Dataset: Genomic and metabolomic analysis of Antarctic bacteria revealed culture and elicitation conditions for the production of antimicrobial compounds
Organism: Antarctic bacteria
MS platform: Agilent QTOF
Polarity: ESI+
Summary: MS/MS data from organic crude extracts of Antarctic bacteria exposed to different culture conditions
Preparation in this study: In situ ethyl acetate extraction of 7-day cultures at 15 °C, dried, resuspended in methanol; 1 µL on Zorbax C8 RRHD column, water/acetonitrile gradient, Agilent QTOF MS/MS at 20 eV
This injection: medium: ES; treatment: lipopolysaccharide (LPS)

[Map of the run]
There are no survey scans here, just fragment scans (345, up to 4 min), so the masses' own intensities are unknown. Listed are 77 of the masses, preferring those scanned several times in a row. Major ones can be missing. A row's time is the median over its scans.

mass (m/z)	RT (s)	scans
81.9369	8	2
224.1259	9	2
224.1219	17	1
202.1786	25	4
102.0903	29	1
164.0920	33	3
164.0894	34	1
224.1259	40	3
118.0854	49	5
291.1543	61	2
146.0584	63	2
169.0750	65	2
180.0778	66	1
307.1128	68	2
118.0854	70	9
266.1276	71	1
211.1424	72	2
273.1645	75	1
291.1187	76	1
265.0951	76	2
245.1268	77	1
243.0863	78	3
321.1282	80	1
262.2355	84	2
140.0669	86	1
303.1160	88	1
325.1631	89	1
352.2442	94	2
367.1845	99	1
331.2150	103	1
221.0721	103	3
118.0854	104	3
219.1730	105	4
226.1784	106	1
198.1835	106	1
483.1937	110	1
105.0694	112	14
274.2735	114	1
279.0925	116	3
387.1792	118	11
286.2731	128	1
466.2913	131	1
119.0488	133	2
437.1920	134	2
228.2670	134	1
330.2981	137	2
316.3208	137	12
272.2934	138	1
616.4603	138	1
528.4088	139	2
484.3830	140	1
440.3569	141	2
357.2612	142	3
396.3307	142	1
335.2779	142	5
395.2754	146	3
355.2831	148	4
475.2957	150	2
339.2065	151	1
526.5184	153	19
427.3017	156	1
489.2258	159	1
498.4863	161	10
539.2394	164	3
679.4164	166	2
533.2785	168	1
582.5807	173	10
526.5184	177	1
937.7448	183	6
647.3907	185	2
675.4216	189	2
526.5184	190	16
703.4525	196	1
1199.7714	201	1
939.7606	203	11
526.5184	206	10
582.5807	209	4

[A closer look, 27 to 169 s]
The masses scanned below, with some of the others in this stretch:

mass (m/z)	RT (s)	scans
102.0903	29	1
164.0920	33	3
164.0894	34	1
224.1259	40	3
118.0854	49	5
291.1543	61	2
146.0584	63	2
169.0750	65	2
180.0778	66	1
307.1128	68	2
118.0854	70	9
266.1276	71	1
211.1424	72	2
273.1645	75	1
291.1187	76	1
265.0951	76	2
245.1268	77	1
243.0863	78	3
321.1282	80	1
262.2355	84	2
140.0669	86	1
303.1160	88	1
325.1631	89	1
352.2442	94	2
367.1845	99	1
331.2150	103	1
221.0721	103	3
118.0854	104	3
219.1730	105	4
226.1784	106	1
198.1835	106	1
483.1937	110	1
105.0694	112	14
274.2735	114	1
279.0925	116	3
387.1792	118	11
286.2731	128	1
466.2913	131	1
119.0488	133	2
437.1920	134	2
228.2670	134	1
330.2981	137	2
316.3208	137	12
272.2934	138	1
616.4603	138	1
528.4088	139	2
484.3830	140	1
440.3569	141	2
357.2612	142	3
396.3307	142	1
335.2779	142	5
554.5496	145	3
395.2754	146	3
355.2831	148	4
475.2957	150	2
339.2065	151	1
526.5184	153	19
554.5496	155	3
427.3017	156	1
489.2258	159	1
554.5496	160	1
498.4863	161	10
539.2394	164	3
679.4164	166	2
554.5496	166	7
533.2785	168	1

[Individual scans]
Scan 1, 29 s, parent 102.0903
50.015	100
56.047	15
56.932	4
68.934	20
Ranked ion formulas (unconfirmed): C5H12NO+ 0.15. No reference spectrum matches.

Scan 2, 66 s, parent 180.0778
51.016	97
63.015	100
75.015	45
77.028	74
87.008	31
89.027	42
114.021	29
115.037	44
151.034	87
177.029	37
No confident formula. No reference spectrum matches.

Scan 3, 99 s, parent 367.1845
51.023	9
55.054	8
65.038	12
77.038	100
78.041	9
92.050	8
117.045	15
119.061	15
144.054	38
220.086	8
Low-mass fragments fit 55.054 C4H7+. Ranked ion formulas (unconfirmed): C18H27N2O6+ 0.27. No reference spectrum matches.

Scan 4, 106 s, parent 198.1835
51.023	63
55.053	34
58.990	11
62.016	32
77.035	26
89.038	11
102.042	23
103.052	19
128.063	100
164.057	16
Low-mass fragments fit 55.053 C4H7+. No confident formula. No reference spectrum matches.

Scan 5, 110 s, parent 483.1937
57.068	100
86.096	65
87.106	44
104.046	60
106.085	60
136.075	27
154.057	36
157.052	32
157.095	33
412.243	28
Low-mass fragments fit 106.085 C4H12NO2+, 86.096 C5H12N+. No confident formula. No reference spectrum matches.

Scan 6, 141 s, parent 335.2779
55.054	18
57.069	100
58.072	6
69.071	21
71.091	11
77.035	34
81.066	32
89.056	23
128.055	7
Tentatively 2-[2-[2-(2-decoxyethoxy)ethoxy]ethoxy]ethanol, CCCCCCCCCCOCCOCCOCCOCCO or a related isomer (C18H38O5, [M+H]+). A better scan would help confirm this.
Assigned peaks:
m/z 55.054 C4H7+
m/z 57.069 C4H9+
m/z 69.071 C5H9+

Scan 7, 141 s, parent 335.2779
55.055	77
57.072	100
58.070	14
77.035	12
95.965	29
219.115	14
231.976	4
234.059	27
Ion formula C18H39O5+; adduct and structure open. A better scan would help confirm this. Some main peaks are unassigned, so the spectrum may be mixed.

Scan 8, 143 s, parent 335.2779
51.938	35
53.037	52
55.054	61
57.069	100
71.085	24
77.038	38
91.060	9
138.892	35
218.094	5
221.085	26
Ion C18H39O5+, likely [M+H]+ of C18H38O5; structure open. Likely class: Organooxygen compounds. A better scan would help confirm this.
Chance of each structure for C18H38O5 [M+H]+:
2-[2-[2-(2-decoxyethoxy)ethoxy]ethoxy]ethanol, CCCCCCCCCCOCCOCCOCCOCCO, p=0.42
2-[2-[2-[2-(3-methylnonoxy)ethoxy]ethoxy]ethoxy]ethanol, CCCCCCC(C)CCOCCOCCOCCOCCO, p=0.05
something else, p=0.53
Assigned peaks:
m/z 53.037 C4H5+
m/z 55.054 C4H7+
m/z 57.069 C4H9+
m/z 71.085 C5H11+
m/z 77.038 C6H5+

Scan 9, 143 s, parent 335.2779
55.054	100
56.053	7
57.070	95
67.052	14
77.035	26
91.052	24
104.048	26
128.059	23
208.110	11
Ion C18H39O5+, likely [M+H]+ of C18H38O5; structure open. A better scan would help confirm this.
Chance of each structure for C18H38O5 [M+H]+:
2-[2-[2-(2-decoxyethoxy)ethoxy]ethoxy]ethanol, CCCCCCCCCCOCCOCCOCCOCCO, p=0.42
2-[2-[2-[2-(3-methylnonoxy)ethoxy]ethoxy]ethoxy]ethanol, CCCCCCC(C)CCOCCOCCOCCOCCO, p=0.05
something else, p=0.53
Assigned peaks:
m/z 55.054 C4H7+
m/z 57.070 C4H9+
m/z 91.052 C7H7+

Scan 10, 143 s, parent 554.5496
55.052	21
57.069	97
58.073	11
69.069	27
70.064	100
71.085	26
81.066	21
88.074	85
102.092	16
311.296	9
Best ion formula, uncertain: C35H72NO3+.
Assigned peaks:
m/z 57.069 C4H9+
m/z 69.069 C5H9+
m/z 71.085 C5H11+
m/z 311.296 C20H39O2+

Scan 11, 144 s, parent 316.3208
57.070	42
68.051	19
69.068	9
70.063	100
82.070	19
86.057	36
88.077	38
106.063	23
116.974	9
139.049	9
Ion formula C19H42NO2+; adduct and structure open. A better scan would help confirm this. Some main peaks are unassigned, so the spectrum may be mixed.

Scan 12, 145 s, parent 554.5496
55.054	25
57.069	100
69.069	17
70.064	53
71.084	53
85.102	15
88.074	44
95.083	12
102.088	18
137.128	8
Best ion formula, uncertain: C35H72NO3+.
Assigned peaks:
m/z 55.054 C4H7+
m/z 57.069 C4H9+
m/z 69.069 C5H9+
m/z 71.084 C5H11+
m/z 85.102 C6H13+

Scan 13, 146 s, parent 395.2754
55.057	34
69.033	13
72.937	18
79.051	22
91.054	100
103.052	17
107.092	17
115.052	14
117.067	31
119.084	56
Best ion formula, uncertain: C23H39O5+. A better scan would help confirm this.
Chance of each structure for C23H38O5 [M+H]+:
Gemeprost, CCCCC(C)(C)C(O)C=CC1C(O)CC(=O)C1CCCCC=CC(=O)OC, p=0.26
something else, p=0.74
Assigned peaks:
m/z 69.033 C4H5O+
m/z 91.054 C7H7+
m/z 103.052 C8H7+
m/z 115.052 C9H7+
m/z 119.084 C9H11+

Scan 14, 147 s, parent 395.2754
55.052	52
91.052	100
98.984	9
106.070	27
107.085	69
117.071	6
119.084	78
Best ion formula, uncertain: C23H39O5+. A better scan would help confirm this.
Chance of each structure for C23H38O5 [M+H]+:
Gemeprost, CCCCC(C)(C)C(O)C=CC1C(O)CC(=O)C1CCCCC=CC(=O)OC, p=0.26
something else, p=0.74
Assigned peaks:
m/z 91.052 C7H7+
m/z 107.085 C8H11+
m/z 117.071 C9H9+
m/z 119.084 C9H11+

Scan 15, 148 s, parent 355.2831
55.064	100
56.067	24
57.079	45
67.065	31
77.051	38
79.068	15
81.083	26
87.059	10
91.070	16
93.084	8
Ion formula C21H39O4+; adduct and structure open. A better scan would help confirm this. Some main peaks are unassigned, so the spectrum may be mixed.

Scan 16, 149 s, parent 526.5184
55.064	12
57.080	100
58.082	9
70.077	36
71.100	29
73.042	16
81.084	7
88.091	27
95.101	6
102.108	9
Ion formula C33H68NO3+; adduct and structure open. A better scan would help confirm this. Some main peaks are unassigned, so the spectrum may be mixed.

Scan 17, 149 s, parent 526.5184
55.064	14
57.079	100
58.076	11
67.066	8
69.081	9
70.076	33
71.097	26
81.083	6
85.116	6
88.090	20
Ion formula C33H68NO3+; adduct and structure open. A better scan would help confirm this. Some main peaks are unassigned, so the spectrum may be mixed.

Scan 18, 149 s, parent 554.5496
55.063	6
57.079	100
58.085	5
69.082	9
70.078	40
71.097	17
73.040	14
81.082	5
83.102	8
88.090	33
Best ion formula, uncertain: C35H72NO3+. A better scan would help confirm this. Some main peaks are unassigned, so the spectrum may be mixed.

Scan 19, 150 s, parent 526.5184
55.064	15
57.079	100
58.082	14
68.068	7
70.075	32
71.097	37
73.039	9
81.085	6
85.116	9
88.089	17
Ion formula C33H68NO3+; adduct and structure open. A better scan would help confirm this. Some main peaks are unassigned, so the spectrum may be mixed.

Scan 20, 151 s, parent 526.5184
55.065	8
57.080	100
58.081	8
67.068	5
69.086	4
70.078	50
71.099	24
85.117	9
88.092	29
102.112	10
Ion formula C33H68NO3+; adduct and structure open. A better scan would help confirm this. Some main peaks are unassigned, so the spectrum may be mixed.

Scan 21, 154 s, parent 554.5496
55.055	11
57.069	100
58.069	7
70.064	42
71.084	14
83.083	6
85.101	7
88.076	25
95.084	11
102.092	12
Best ion formula, uncertain: C35H72NO3+.
Assigned peaks:
m/z 55.055 C4H7+
m/z 57.069 C4H9+
m/z 71.084 C5H11+
m/z 85.101 C6H13+
m/z 95.084 C7H11+

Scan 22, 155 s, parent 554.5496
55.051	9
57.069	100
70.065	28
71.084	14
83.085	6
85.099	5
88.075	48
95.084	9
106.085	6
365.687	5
Best ion formula, uncertain: C35H72NO3+.
Assigned peaks:
m/z 57.069 C4H9+
m/z 71.084 C5H11+
m/z 83.085 C6H11+
m/z 85.099 C6H13+
m/z 95.084 C7H11+

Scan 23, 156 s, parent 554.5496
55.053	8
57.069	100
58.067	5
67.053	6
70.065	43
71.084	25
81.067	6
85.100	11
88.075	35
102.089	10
Best ion formula, uncertain: C35H72NO3+.
Assigned peaks:
m/z 55.053 C4H7+
m/z 57.069 C4H9+
m/z 67.053 C5H7+
m/z 71.084 C5H11+
m/z 85.100 C6H13+

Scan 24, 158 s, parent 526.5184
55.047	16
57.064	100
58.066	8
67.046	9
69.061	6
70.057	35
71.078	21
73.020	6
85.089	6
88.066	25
Ion formula C33H68NO3+; adduct and structure open. A better scan would help confirm this. Some main peaks are unassigned, so the spectrum may be mixed.

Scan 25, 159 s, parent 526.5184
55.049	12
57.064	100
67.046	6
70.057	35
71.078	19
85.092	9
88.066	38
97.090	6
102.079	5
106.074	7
Ion formula C33H68NO3+; adduct and structure open. A better scan would help confirm this. Some main peaks are unassigned, so the spectrum may be mixed.

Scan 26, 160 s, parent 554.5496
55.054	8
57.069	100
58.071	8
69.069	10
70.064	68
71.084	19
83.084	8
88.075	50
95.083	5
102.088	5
Best ion formula, uncertain: C35H72NO3+.
Assigned peaks:
m/z 55.054 C4H7+
m/z 57.069 C4H9+
m/z 69.069 C5H9+
m/z 71.084 C5H11+
m/z 83.084 C6H11+

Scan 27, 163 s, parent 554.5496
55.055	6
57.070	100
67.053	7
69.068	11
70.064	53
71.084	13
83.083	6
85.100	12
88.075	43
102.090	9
Best ion formula, uncertain: C35H72NO3+.
Assigned peaks:
m/z 55.055 C4H7+
m/z 57.070 C4H9+
m/z 67.053 C5H7+
m/z 71.084 C5H11+
m/z 85.100 C6H13+

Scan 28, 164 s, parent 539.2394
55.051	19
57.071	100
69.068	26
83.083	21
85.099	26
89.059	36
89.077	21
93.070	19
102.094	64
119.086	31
Low-mass fragments fit 119.086 C9H11+, 89.059 C4H9O2+, 57.071 C4H9+. No confident formula. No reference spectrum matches.

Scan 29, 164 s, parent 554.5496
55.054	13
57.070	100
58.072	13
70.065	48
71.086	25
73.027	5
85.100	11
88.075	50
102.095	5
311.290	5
Best ion formula, uncertain: C35H72NO3+.
Assigned peaks:
m/z 55.054 C4H7+
m/z 57.070 C4H9+
m/z 71.086 C5H11+
m/z 73.027 C3H5O2+
m/z 85.100 C6H13+

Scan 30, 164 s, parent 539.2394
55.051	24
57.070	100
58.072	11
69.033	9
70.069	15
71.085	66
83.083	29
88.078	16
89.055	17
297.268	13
Low-mass fragments fit 71.085 C5H11+, 57.070 C4H9+. Ranked ion formulas (unconfirmed): C34H35O6+ 0.24. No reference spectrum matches.

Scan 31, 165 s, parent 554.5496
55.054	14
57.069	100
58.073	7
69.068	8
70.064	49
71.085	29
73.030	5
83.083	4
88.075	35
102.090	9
Best ion formula, uncertain: C35H72NO3+.
Assigned peaks:
m/z 55.054 C4H7+
m/z 57.069 C4H9+
m/z 69.068 C5H9+
m/z 71.085 C5H11+
m/z 73.030 C3H5O2+

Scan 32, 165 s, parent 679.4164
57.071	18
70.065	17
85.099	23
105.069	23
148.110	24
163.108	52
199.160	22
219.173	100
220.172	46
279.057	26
Low-mass fragments fit 70.065 C4H8N+. No confident formula. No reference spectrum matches.

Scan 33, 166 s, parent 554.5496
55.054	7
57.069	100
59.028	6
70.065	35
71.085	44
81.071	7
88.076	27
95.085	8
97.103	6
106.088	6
Best ion formula, uncertain: C35H72NO3+.
Assigned peaks:
m/z 55.054 C4H7+
m/z 57.069 C4H9+
m/z 71.085 C5H11+
m/z 81.071 C6H9+
m/z 95.085 C7H11+

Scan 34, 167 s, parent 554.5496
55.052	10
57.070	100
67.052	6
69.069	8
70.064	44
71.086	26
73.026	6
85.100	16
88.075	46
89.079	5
Best ion formula, uncertain: C35H72NO3+.
Assigned peaks:
m/z 55.052 C4H7+
m/z 57.070 C4H9+
m/z 69.069 C5H9+
m/z 71.086 C5H11+
m/z 85.100 C6H13+

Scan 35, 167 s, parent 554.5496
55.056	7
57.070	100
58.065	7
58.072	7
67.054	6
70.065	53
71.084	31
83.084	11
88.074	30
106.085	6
Best ion formula, uncertain: C35H72NO3+.
Assigned peaks:
m/z 55.056 C4H7+
m/z 57.070 C4H9+
m/z 67.054 C5H7+
m/z 71.084 C5H11+
m/z 83.084 C6H11+

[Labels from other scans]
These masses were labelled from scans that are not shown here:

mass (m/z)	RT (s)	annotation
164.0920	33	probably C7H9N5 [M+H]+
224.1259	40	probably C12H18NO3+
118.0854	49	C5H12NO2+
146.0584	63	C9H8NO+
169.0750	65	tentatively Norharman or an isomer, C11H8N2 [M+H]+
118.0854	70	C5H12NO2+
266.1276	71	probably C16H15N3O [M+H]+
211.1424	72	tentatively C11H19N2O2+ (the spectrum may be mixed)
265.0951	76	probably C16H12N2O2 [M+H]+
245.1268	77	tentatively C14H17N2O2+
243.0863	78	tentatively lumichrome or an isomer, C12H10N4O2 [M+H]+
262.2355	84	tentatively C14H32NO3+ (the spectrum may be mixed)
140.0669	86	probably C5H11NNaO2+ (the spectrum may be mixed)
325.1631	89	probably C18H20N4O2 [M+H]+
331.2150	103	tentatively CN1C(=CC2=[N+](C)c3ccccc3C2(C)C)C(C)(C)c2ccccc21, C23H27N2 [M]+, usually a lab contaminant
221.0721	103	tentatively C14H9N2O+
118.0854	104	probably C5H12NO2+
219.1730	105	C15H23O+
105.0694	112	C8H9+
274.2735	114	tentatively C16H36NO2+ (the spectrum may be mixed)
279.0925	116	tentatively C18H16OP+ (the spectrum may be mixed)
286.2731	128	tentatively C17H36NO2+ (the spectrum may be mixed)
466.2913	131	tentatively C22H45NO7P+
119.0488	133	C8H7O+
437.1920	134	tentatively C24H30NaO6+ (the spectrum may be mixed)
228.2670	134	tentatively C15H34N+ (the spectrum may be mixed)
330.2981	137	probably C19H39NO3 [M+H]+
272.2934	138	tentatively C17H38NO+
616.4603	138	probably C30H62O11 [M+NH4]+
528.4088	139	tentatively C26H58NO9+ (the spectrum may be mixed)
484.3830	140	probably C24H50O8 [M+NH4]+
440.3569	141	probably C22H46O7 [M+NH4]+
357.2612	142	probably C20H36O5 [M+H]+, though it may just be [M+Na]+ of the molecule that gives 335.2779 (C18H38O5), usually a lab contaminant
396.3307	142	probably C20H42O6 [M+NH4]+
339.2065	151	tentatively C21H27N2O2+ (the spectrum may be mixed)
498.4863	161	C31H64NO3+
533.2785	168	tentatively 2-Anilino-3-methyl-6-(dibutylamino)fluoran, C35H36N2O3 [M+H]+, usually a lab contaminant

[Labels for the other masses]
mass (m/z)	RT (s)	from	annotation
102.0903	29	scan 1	unlabelled
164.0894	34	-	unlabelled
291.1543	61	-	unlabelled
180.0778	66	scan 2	unlabelled
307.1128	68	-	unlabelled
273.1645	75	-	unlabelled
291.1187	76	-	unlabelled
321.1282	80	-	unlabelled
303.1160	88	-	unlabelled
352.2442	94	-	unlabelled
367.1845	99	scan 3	unlabelled
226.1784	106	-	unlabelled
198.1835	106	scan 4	unlabelled
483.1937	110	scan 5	unlabelled
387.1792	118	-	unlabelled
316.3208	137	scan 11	probably C19H42NO2+ (the spectrum may be mixed)
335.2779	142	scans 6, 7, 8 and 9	tentatively 2-[2-[2-(2-decoxyethoxy)ethoxy]ethoxy]ethanol or an isomer, C18H38O5 [M+H]+, usually a lab contaminant
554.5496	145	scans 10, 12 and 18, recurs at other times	tentatively C35H72NO3+ (perhaps background, or a peak's tail)
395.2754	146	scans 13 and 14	tentatively C23H39O5+
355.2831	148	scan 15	probably C21H39O4+ (the spectrum may be mixed)
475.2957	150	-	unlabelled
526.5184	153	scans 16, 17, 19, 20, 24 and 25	probably C33H68NO3+ (the spectrum may be mixed)
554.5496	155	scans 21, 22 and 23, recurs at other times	tentatively C35H72NO3+ (perhaps background, or a peak's tail)
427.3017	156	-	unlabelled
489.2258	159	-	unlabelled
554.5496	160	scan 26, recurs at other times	tentatively C35H72NO3+ (perhaps background, or a peak's tail)
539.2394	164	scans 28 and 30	unlabelled
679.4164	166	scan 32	unlabelled
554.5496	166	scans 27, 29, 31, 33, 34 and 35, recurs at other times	tentatively C35H72NO3+ (perhaps background, or a peak's tail)